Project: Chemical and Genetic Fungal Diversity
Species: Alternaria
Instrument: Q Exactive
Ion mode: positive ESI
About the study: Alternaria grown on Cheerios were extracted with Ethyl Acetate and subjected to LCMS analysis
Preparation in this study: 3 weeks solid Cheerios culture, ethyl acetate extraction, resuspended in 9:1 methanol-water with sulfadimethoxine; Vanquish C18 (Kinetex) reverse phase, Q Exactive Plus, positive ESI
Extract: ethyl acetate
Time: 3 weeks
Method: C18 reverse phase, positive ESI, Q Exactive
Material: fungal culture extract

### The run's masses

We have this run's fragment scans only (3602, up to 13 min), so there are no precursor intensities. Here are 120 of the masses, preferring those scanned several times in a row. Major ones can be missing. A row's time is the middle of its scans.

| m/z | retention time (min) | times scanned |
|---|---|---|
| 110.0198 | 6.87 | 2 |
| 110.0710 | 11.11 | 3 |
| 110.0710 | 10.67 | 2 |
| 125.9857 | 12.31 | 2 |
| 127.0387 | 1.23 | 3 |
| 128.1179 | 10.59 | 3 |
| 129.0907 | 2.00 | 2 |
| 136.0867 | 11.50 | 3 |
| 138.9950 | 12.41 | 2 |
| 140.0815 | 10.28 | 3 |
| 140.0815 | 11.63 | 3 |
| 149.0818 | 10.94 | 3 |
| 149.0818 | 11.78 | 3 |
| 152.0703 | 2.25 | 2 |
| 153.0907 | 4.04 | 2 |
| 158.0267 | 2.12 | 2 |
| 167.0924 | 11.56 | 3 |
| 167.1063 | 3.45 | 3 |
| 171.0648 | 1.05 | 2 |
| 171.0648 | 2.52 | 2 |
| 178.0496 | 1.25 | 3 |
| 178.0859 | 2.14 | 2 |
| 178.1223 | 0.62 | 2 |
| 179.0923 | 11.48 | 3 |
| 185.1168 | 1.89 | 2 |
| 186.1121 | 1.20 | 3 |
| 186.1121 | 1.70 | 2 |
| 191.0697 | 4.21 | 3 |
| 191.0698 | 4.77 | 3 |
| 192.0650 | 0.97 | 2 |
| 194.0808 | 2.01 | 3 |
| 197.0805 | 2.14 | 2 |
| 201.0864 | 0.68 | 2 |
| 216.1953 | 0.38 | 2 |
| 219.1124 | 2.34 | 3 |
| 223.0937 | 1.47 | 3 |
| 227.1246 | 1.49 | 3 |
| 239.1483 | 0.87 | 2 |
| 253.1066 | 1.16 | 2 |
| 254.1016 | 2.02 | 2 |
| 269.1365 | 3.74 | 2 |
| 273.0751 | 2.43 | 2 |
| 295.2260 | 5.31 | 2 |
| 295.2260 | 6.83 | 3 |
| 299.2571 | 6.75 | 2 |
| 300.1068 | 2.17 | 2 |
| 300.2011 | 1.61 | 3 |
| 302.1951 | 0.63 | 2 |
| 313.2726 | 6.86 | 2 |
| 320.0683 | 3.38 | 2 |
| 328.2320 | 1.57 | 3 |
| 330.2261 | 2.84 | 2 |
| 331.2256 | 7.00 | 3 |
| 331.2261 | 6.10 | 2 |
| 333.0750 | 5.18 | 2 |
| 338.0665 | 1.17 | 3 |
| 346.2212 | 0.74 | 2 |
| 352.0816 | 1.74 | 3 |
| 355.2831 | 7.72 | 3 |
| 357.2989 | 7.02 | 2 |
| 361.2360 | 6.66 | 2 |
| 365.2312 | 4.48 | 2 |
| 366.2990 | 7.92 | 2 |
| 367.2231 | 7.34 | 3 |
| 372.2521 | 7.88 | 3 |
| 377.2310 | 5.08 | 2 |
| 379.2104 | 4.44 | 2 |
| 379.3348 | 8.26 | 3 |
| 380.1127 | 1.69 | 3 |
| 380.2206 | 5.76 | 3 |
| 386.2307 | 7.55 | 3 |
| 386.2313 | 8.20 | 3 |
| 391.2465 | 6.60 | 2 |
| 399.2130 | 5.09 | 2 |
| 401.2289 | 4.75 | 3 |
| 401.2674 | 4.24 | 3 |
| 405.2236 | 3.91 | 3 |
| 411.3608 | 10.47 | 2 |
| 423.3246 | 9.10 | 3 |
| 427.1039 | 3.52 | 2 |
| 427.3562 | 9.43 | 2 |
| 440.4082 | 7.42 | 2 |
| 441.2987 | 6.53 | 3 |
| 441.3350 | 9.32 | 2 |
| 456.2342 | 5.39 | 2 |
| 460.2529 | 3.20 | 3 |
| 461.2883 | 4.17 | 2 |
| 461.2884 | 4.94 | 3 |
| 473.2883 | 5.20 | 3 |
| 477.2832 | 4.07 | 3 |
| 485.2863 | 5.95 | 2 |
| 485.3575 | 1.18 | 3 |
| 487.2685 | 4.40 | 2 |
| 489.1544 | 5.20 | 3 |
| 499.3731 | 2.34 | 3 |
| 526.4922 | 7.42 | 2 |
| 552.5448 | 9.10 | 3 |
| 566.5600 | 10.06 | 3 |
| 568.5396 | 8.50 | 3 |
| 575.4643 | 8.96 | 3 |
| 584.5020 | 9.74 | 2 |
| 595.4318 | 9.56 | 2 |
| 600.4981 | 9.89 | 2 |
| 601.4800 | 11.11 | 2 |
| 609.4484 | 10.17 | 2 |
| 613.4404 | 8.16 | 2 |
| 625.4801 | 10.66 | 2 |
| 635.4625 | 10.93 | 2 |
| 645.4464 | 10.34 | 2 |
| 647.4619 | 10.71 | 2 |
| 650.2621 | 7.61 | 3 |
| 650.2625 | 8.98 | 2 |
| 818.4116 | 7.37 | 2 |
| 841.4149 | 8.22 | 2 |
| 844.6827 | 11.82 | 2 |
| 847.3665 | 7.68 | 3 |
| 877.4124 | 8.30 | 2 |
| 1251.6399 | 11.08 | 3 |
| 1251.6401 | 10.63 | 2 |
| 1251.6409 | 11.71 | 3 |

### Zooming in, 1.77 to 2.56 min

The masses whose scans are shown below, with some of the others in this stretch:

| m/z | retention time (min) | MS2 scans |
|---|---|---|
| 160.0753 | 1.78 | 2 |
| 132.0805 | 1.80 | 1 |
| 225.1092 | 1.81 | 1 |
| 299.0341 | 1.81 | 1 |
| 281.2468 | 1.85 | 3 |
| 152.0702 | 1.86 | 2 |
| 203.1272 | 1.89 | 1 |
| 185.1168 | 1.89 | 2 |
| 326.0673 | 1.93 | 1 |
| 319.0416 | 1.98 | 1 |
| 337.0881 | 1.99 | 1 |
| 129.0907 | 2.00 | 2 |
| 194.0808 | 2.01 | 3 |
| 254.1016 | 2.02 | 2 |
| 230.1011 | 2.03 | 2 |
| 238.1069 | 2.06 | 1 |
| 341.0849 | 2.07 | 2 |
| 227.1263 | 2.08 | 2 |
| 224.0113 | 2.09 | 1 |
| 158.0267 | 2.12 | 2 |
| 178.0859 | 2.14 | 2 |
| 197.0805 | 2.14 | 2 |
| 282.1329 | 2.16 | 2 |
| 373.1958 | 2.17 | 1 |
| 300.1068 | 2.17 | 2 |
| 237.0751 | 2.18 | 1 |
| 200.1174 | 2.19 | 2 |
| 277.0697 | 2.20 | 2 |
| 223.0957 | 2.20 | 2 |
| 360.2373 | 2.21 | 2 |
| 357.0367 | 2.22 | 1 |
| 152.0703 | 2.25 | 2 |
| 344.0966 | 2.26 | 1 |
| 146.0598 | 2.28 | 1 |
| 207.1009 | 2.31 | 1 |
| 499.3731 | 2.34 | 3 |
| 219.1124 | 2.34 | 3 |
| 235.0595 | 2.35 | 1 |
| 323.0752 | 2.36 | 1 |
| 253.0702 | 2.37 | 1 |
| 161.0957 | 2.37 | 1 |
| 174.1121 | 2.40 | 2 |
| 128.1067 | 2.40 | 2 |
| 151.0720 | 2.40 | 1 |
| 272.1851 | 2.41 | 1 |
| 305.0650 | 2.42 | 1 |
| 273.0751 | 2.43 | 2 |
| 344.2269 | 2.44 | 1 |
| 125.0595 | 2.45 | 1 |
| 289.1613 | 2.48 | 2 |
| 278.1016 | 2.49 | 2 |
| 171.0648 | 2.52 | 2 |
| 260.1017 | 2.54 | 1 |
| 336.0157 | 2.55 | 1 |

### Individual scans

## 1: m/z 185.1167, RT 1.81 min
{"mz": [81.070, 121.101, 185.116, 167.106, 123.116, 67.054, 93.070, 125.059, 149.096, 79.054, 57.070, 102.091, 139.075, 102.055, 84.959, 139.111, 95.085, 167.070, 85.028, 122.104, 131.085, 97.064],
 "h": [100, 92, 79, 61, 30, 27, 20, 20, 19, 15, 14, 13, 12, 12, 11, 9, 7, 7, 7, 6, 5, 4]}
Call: Ion C10H17O3+, likely [M+H]+ of C10H16O3; structure open. Estimated probability 0.94.
Fragment ions: 57.070: C4H9+; 67.054: C5H7+; 79.054: C6H7+; 81.070: C6H9+; 85.028: C4H5O2+; 93.070: C7H9+ loss of C3H8O3; 95.085: C7H11+ loss of C3H6O3; 97.064: C6H9O+ loss of C4H8O2; 123.116: C9H15+ loss of CH2O3; 125.059: C7H9O2+ loss of C3H8O; 131.085: C10H11+ loss of 3 H2O; 139.075: C8H11O2+ loss of C2H6O; 139.111: C9H15O+ loss of CH2O2; 149.096: C10H13O+ loss of 2 H2O; 167.106: C10H15O2+ loss of H2O; 185.116: C10H17O3+ (precursor)

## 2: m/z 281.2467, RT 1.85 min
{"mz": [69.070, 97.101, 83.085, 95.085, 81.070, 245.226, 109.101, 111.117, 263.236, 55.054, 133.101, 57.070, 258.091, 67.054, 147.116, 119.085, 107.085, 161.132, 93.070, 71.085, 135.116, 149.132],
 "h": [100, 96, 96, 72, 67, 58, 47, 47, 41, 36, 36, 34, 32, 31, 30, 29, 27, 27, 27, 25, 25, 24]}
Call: The ion is C18H33O2+. Estimated probability 1.00. Class: Fatty Acyls.
Fragment ions: 55.054: C4H7+; 57.070: C4H9+; 67.054: C5H7+; 69.070: C5H9+; 71.085: C5H11+; 81.070: C6H9+; 83.085: C6H11+; 93.070: C7H9+; 95.085: C7H11+; 97.101: C7H13+; 107.085: C8H11+; 109.101: C8H13+; 111.117: C8H15+; 119.085: C9H11+; 133.101: C10H13+; 135.116: C10H15+; 147.116: C11H15+; 149.132: C11H17+; 245.226: C18H29+ loss of 2 H2O; 263.236: C18H31O+ loss of H2O

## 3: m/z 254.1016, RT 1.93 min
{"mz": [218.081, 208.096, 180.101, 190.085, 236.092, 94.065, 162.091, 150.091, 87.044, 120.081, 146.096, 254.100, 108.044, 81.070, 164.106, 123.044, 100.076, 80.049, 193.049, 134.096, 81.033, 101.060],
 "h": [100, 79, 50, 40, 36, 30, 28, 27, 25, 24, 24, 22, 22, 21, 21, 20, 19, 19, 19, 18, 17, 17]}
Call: The ion is C12H16NO5+. Estimated probability 1.00.
Fragment ions: 80.049: C5H6N+; 81.033: C5H5O+; 81.070: C6H9+; 87.044: C4H7O2+; 94.065: C6H8N+; 100.076: C5H10NO+; 101.060: C5H9O2+; 108.044: C6H6NO+; 120.081: C8H10N+; 123.044: C7H7O2+; 134.096: C9H12N+; 146.096: C10H12N+; 150.091: C9H12NO+; 162.091: C10H12NO+ loss of C2H4O4; 164.106: C10H14NO+ loss of C2H2O4; 180.101: C10H14NO2+ loss of C2H2O3; 190.085: C11H12NO2+ loss of CH2O2 + H2O; 193.049: C10H9O4+ loss of C2H7NO; 208.096: C11H14NO3+ loss of CH2O2; 218.081: C12H12NO3+ loss of 2 H2O; 236.092: C12H14NO4+ loss of H2O; 254.100: C12H16NO5+ (precursor)

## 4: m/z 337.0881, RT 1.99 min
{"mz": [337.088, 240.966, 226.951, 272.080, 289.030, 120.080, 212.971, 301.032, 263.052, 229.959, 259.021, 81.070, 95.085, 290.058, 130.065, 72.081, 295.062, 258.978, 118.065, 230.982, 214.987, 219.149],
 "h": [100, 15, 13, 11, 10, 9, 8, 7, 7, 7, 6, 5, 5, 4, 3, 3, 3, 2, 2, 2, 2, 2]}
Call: Fragments with one fitting formula: 130.065 C9H8N+, 120.080 C8H10N+, 118.065 C8H8N+, 95.085 C7H11+, 81.070 C6H9+, 72.081 C4H10N+. Commonly read as 130.065 (indole methylene), 120.080 (phenylalanine immonium), though other structures fit.

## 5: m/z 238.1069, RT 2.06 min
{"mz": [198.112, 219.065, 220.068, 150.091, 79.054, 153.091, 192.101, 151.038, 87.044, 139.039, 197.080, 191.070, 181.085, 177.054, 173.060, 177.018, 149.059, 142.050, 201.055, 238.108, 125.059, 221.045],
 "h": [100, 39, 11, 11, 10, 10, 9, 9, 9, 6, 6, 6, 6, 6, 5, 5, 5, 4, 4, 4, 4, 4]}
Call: Ion C12H16NO4+, likely [M+H]+ of C12H15NO4; structure open. Estimated probability 0.94. Class: Carboxylic acids and derivatives.
Fragment ions: 79.054: C6H7+; 87.044: C4H7O2+; 125.059: C7H9O2+; 139.039: C7H7O3+ loss of C5H9NO; 142.050: C6H8NO3+ loss of C6H8O; 149.059: C9H9O2+ loss of C3H7NO2; 150.091: C9H12NO+ loss of C3H4O3; 151.038: C8H7O3+ loss of C4H9NO; 153.091: C9H13O2+ loss of C3H3NO2; 173.060: C11H9O2+; 177.054: C10H9O3+ loss of C2H7NO; 181.085: C10H13O3+ loss of C2H3NO; 191.070: C11H11O3+ loss of CH5NO; 192.101: C11H14NO2+ loss of CH2O2; 197.080: C10H13O4+ loss of C2H3N; 238.108: C12H16NO4+ (precursor)

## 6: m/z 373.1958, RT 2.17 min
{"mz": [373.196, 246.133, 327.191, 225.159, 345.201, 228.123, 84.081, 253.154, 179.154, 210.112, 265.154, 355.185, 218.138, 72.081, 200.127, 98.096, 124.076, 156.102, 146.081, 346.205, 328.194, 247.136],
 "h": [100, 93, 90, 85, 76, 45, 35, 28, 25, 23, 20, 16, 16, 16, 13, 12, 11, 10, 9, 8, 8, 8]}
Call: The ion is C17H29N2O7+. Estimated probability 0.99.
Fragment ions: 72.081: C4H10N+; 84.081: C5H10N+; 98.096: C6H12N+; 124.076: C7H10NO+; 146.081: C6H12NO3+; 156.102: C8H14NO2+; 179.154: C11H19N2+; 200.127: C10H18NO3+; 210.112: C11H16NO3+; 218.138: C10H20NO4+; 225.159: C12H21N2O2+; 228.123: C11H18NO4+; 246.133: C11H20NO5+; 253.154: C13H21N2O3+; 265.154: C14H21N2O3+; 327.191: C16H27N2O5+ loss of CH2O2; 345.201: C16H29N2O6+ loss of CO; 355.185: C17H27N2O6+ loss of H2O; 373.196: C17H29N2O7+ (precursor)

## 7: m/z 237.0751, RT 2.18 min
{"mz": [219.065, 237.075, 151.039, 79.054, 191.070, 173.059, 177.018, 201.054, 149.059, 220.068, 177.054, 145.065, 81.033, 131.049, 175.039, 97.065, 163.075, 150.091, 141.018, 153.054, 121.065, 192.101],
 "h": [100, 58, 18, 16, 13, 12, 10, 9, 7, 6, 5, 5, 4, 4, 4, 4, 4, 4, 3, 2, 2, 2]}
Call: The ion is C12H13O5+. Estimated probability 1.00.
Fragment ions: 79.054: C6H7+; 81.033: C5H5O+; 131.049: C9H7O+; 145.065: C10H9O+ loss of C2H4O4; 149.059: C9H9O2+ loss of C3H4O3; 151.039: C8H7O3+ loss of C4H6O2; 173.059: C11H9O2+ loss of CH2O2 + H2O; 175.039: C10H7O3+ loss of C2H6O2; 177.018: C9H5O4+ loss of C3H8O; 177.054: C10H9O3+ loss of C2H4O2; 191.070: C11H11O3+ loss of CH2O2; 201.054: C12H9O3+ loss of 2 H2O; 219.065: C12H11O4+ loss of H2O; 237.075: C12H13O5+ (precursor)

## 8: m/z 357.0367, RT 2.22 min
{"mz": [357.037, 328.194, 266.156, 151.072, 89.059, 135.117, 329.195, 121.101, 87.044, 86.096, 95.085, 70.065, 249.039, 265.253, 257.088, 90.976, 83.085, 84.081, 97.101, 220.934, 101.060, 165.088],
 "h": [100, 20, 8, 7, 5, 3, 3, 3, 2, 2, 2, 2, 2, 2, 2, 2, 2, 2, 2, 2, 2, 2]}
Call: Ion formula probably C13H16Cl2N2NaO4+. Another ion of the same compound would help confirm this.

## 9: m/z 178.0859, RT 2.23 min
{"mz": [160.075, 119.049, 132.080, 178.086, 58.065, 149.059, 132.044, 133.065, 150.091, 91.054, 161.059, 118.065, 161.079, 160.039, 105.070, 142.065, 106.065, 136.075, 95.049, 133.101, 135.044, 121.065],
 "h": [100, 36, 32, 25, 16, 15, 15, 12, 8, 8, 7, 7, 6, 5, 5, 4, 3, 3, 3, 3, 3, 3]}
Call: The ion is C10H12NO2+. Estimated probability 1.00.
Fragment ions: 58.065: C3H8N+; 91.054: C7H7+ loss of C3H5NO2; 105.070: C8H9+ loss of C2H3NO2; 118.065: C8H8N+ loss of C2H4O2; 119.049: C8H7O+ loss of C2H5NO; 132.044: C8H6NO+ loss of C2H6O; 132.080: C9H10N+ loss of CH2O2; 133.065: C9H9O+ loss of CH3NO; 149.059: C9H9O2+ loss of CH3N; 150.091: C9H12NO+ loss of CO; 160.075: C10H10NO+ loss of H2O; 161.059: C10H9O2+ loss of NH3; 178.086: C10H12NO2+ (precursor)

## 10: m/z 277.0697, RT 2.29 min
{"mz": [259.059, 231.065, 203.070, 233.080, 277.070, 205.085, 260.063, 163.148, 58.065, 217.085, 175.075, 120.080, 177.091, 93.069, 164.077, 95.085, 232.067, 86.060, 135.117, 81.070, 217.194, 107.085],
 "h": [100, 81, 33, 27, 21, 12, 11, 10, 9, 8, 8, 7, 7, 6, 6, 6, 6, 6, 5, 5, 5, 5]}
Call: Ion C14H13O6+, likely [M+H]+ of C14H12O6; structure open. Estimated probability 0.95.
Fragment ions: 81.070: C6H9+; 93.069: C7H9+; 175.075: C11H11O2+; 177.091: C11H13O2+ loss of C3O4; 203.070: C12H11O3+ loss of C2H2O3; 205.085: C12H13O3+ loss of C2O3; 231.065: C13H11O4+ loss of CH2O2; 233.080: C13H13O4+ loss of CO2; 259.059: C14H11O5+ loss of H2O; 277.070: C14H13O6+ (precursor)

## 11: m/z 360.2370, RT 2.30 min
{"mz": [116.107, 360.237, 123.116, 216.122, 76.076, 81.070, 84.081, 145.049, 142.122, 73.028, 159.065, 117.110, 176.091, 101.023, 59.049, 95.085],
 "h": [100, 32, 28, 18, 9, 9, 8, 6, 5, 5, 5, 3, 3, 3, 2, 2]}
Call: Ion C18H34NO6+, likely [M+H]+ of C18H33NO6; structure open. Estimated probability 0.95.
Fragment ions: 73.028: C3H5O2+; 76.076: C3H10NO+; 81.070: C6H9+; 84.081: C5H10N+; 116.107: C6H14NO+; 123.116: C9H15+; 142.122: C8H16NO+; 145.049: C6H9O4+; 159.065: C7H11O4+; 216.122: C10H18NO4+; 360.237: C18H34NO6+ (precursor)

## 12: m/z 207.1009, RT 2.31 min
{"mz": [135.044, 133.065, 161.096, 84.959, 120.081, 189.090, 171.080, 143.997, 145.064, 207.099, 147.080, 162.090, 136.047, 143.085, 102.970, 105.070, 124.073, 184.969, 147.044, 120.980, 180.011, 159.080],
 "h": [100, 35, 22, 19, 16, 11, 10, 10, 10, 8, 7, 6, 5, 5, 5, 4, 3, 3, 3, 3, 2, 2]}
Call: Level 4: C12H15O3+.
Fragment ions: 133.065: C9H9O+ loss of C3H6O2; 135.044: C8H7O2+ loss of C4H8O; 143.085: C11H11+ loss of CH2O2 + H2O; 145.064: C10H9O+ loss of C2H6O2; 147.080: C10H11O+ loss of C2H4O2; 161.096: C11H13O+ loss of CH2O2; 171.080: C12H11O+ loss of 2 H2O; 189.090: C12H13O2+ loss of H2O; 207.099: C12H15O3+ (precursor)

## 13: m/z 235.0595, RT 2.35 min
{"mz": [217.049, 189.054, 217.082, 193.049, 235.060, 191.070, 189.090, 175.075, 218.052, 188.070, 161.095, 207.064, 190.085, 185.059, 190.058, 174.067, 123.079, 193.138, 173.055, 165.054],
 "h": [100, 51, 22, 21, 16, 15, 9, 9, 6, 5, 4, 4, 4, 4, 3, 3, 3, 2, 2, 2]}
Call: Ion C12H11O5+, likely [M+H]+ of C12H10O5; structure open. Estimated probability 0.93.
Fragment ions: 189.054: C11H9O3+ loss of CH2O2; 191.070: C11H11O3+ loss of CO2; 193.049: C10H9O4+ loss of C2H2O; 207.064: C11H11O4+ loss of CO; 217.049: C12H9O4+ loss of H2O; 235.060: C12H11O5+ (precursor)
Ranked candidates for C12H10O5 [M+H]+: Cc1cc(=O)c2c(CC(=O)O)cc(O)cc2o1: 12%; Anhydrobrazilic Acid, COc1ccc2c(=O)c(CC(=O)O)coc2c1: 8%; 6-acetyl-5,7-dihydroxy-2-methylchromen-4-one, CC(=O)c1c(O)cc2oc(C)cc(=O)c2c1O: 4%; none of these: 76%

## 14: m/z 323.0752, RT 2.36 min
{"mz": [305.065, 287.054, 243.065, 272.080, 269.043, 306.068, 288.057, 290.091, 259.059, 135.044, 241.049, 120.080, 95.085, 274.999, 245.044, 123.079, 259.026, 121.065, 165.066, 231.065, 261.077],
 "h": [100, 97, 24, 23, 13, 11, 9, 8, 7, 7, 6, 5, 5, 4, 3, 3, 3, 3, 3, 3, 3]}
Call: Ion C15H15O8+, likely [M+H]+ of C15H14O8; structure open. Estimated probability 0.98.
Fragment ions: 95.085: C7H11+; 135.044: C8H7O2+; 241.049: C14H9O4+; 243.065: C14H11O4+ loss of CH4O4; 259.059: C14H11O5+ loss of CH2O2 + H2O; 269.043: C15H9O5+ loss of 3 H2O; 287.054: C15H11O6+ loss of 2 H2O; 305.065: C15H13O7+ loss of H2O
Ranked candidates for C15H14O8 [M+H]+: COc1cc(O)c(C(=O)O)c(C2=CC(=O)OC2(C)CC(=O)O)c1: 20%; Altenuic acid IV, COc1cc(O)c(C(=O)O)c(C(=CC(=O)O)C(C)=CC(=O)O)c1: 6%; none of these: 74%

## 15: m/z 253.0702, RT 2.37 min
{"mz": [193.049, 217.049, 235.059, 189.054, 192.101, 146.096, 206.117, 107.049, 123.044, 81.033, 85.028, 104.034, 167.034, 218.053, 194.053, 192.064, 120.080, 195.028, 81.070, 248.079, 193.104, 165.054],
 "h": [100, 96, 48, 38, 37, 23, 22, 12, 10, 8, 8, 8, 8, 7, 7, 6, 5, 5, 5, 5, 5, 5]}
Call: Ion C12H13O6+, likely [M+H]+ of C12H12O6; structure open. Estimated probability 0.96.
Fragment ions: 81.033: C5H5O+; 81.070: C6H9+; 85.028: C4H5O2+; 107.049: C7H7O+; 123.044: C7H7O2+; 165.054: C9H9O3+ loss of C3H4O3; 167.034: C8H7O4+ loss of C4H6O2; 189.054: C11H9O3+ loss of CH2O2 + H2O; 193.049: C10H9O4+ loss of C2H4O2; 195.028: C9H7O5+ loss of C3H6O; 217.049: C12H9O4+ loss of 2 H2O; 235.059: C12H11O5+ loss of H2O
Ranked candidates for C12H12O6 [M+H]+: CC1(O)CC(=O)c2c(CC(=O)O)cc(O)cc2O1 (in silico): 12%; none of these: 88%

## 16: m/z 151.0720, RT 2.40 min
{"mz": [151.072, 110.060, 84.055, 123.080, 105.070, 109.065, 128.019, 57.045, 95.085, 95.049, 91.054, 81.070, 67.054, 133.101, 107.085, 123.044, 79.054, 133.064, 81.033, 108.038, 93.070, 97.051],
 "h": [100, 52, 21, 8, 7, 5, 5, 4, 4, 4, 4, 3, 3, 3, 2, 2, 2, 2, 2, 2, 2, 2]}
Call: Fragments with one fitting formula: 110.060 C6H8NO+, 109.065 C7H9O+, 95.085 C7H11+, 95.049 C6H7O+, 84.055 C3H6N3+, 81.070 C6H9+, 67.054 C5H7+, 57.045 C2H5N2+.

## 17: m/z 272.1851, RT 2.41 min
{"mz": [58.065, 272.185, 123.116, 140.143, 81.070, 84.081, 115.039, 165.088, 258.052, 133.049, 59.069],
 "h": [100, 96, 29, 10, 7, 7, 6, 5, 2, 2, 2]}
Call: Ion C14H26NO4+, likely [M+H]+ of C14H25NO4; structure open. Estimated probability 0.97. Class: Fatty Acyls.
Fragment ions: 58.065: C3H8N+; 81.070: C6H9+; 84.081: C5H10N+; 115.039: C5H7O3+; 123.116: C9H15+; 140.143: C9H18N+; 272.185: C14H26NO4+ (precursor)
Ranked candidates for C14H25NO4 [M+H]+: COC(=O)CCC(=O)OC1CC(C)(C)NC(C)(C)C1: 25%; CC1(C)CC(OC(=O)CCCC(=O)O)CC(C)(C)N1: 23%; CC(CC(=O)OC1CC(C)(C)NC(C)(C)C1)C(=O)O: 4%; none of these: 48%

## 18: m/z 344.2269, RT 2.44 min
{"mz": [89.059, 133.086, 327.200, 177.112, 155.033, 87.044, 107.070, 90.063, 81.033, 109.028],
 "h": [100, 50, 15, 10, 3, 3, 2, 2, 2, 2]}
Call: heptaethylene glycol, OCCOCCOCCOCCOCCOCCOCCO; C14H30O8, [M+NH4]+. No standard was run. Estimated probability 0.96. Class: Organooxygen compounds.
Fragment ions: 89.059: C4H9O2+ from *CCOCCO; 133.086: C6H13O3+ from *CCOCCOCCO; 177.112: C8H17O4+ from *CCOCCOCCOCCO; 327.200: C14H31O8+ loss of NH3
Ranked candidates for C14H30O8 [M+NH4]+: heptaethylene glycol, OCCOCCOCCOCCOCCOCCOCCO: 96%; none of these: 4%

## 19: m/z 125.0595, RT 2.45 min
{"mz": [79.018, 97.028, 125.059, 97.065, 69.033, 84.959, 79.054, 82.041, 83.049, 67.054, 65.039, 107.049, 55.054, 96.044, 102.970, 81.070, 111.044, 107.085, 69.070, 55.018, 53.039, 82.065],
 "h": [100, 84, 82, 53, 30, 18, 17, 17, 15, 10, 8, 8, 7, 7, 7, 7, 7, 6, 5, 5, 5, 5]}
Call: The ion is C7H9O2+. Estimated probability 1.00.
Fragment ions: 53.039: C4H5+ loss of C3H4O2; 55.018: C3H3O+ loss of C4H6O; 55.054: C4H7+ loss of C3H2O2; 65.039: C5H5+ loss of C2H4O2; 67.054: C5H7+ loss of C2H2O2; 69.033: C4H5O+ loss of C3H4O; 69.070: C5H9+ loss of C2O2; 79.018: C5H3O+ loss of C2H6O; 79.054: C6H7+ loss of CH2O2; 81.070: C6H9+ loss of CO2; 83.049: C5H7O+ loss of C2H2O; 97.028: C5H5O2+ loss of C2H4; 97.065: C6H9O+ loss of CO; 107.049: C7H7O+ loss of H2O; 111.044: C6H7O2+ loss of CH2; 125.059: C7H9O2+ (precursor)

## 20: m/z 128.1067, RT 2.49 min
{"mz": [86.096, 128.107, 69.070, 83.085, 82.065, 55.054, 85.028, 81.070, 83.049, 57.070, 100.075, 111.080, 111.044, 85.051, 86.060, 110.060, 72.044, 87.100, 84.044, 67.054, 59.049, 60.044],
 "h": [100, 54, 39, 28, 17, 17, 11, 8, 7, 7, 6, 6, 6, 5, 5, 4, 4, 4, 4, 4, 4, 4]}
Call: The ion is C7H14NO+. Estimated probability 1.00.
Fragment ions: 55.054: C4H7+ loss of C3H7NO; 57.070: C4H9+ loss of C3H5NO; 67.054: C5H7+ loss of C2H7NO; 69.070: C5H9+ loss of C2H5NO; 72.044: C3H6NO+ loss of C4H8; 81.070: C6H9+ loss of CH5NO; 82.065: C5H8N+ loss of C2H6O; 83.049: C5H7O+ loss of C2H7N; 83.085: C6H11+ loss of CH3NO; 84.044: C4H6NO+ loss of C3H8; 86.060: C4H8NO+ loss of C3H6; 86.096: C5H12N+ loss of C2H2O; 100.075: C5H10NO+ loss of C2H4; 111.080: C7H11O+ loss of NH3; 128.107: C7H14NO+ (precursor)
Ranked candidates: 3-Amino-5-methylhexanoic acid, CC(C)CC(N)CC(=O)O as [M+H-H2O]+: 24%; 4-butylazetidin-2-one, CCCCC1CC(=O)N1 as [M+H]+: 5%; 3-Amino-4-methylhexanoic acid, CCC(C)C(N)CC(=O)O as [M+H-H2O]+: 4%; 4-(2-methylpropyl)azetidin-2-one, CC(C)CC1CC(=O)N1 as [M+H]+: 3%; none of these: 64%

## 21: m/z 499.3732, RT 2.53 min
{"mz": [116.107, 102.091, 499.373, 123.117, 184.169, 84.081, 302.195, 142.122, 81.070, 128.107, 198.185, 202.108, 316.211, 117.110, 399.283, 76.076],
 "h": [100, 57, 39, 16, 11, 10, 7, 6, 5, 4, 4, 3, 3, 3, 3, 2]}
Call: Ion C27H51N2O6+, likely [M+H]+ of C27H50N2O6; structure open. Estimated probability 0.97.
Fragment ions: 81.070: C6H9+; 84.081: C5H10N+; 102.091: C5H12NO+; 116.107: C6H14NO+; 123.117: C9H15+; 128.107: C7H14NO+; 142.122: C8H16NO+; 184.169: C11H22NO+; 302.195: C15H28NO5+; 499.373: C27H51N2O6+ (precursor)

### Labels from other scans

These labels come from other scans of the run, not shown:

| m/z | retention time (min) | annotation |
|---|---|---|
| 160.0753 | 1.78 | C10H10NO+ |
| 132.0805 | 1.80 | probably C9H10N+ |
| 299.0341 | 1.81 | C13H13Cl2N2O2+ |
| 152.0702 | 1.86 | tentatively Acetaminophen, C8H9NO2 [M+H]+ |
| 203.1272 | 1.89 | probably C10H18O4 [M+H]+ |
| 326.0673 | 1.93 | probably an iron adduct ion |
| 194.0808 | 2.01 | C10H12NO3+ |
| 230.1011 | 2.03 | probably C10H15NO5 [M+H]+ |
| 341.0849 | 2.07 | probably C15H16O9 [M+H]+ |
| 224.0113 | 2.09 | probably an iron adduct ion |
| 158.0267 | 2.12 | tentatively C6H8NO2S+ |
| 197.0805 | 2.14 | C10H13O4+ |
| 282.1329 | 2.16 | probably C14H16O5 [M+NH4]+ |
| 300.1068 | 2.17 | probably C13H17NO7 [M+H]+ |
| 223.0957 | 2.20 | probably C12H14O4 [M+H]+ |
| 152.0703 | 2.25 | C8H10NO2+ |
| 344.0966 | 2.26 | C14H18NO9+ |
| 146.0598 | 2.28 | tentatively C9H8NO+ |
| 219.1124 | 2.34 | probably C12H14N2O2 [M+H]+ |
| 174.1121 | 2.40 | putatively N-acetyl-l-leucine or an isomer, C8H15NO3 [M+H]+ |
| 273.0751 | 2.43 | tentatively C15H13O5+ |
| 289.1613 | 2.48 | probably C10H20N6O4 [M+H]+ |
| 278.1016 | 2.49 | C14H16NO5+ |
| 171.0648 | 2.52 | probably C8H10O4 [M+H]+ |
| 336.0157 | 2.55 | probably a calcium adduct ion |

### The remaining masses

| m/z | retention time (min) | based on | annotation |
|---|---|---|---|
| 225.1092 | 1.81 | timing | probably [M+Na]+ of the molecule that gives 203.1272 (C10H18O4) |
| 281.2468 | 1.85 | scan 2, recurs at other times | C18H33O2+ (perhaps background, or a peak's tail) |
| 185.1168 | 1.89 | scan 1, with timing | probably [M+H-H2O]+ of the molecule that gives 203.1272 (C10H18O4) |
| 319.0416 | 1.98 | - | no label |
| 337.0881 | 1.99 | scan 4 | no label |
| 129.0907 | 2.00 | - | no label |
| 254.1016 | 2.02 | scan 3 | C12H16NO5+ |
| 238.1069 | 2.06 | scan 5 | probably C12H15NO4 [M+H]+ |
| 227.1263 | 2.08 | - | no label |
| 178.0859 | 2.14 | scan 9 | C10H12NO2+ |
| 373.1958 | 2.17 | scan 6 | C17H29N2O7+ |
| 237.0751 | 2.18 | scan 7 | C12H13O5+ |
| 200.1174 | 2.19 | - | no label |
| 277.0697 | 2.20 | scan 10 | probably C14H12O6 [M+H]+ |
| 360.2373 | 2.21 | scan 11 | probably C18H33NO6 [M+H]+ |
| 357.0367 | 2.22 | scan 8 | tentatively C13H16Cl2N2NaO4+ |
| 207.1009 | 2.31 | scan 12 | C12H15O3+ |
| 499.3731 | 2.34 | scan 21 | probably C27H50N2O6 [M+H]+ |
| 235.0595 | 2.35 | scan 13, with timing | probably [M+H-H2O]+ of the molecule that gives 253.0702 (C12H12O6) |
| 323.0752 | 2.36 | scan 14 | probably C15H14O8 [M+H]+ |
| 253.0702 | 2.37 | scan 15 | probably C12H12O6 [M+H]+ |
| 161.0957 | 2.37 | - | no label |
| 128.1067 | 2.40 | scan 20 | C7H14NO+ |
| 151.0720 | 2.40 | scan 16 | no label |
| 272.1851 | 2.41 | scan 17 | probably C14H25NO4 [M+H]+ |
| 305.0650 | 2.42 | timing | probably [M+H-H2O]+ of the molecule that gives 323.0752 (C15H14O8) |
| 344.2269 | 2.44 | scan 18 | heptaethylene glycol, C14H30O8 [M+NH4]+, usually a lab contaminant |
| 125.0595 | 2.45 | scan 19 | C7H9O2+ |
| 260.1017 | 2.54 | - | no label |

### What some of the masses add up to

- At 1.89 min, 3 masses probably come from one molecule, C10H18O4: 203.1272 [M+H]+, 225.1092 [M+Na]+ and 185.1168 [M+H-H2O]+.
- At 2.36 min, 2 masses probably come from one molecule, C15H14O8: 323.0752 [M+H]+ and 305.0650 [M+H-H2O]+.
- At 2.37 min, 2 masses probably come from one molecule, C12H12O6: 253.0702 [M+H]+ and 235.0595 [M+H-H2O]+.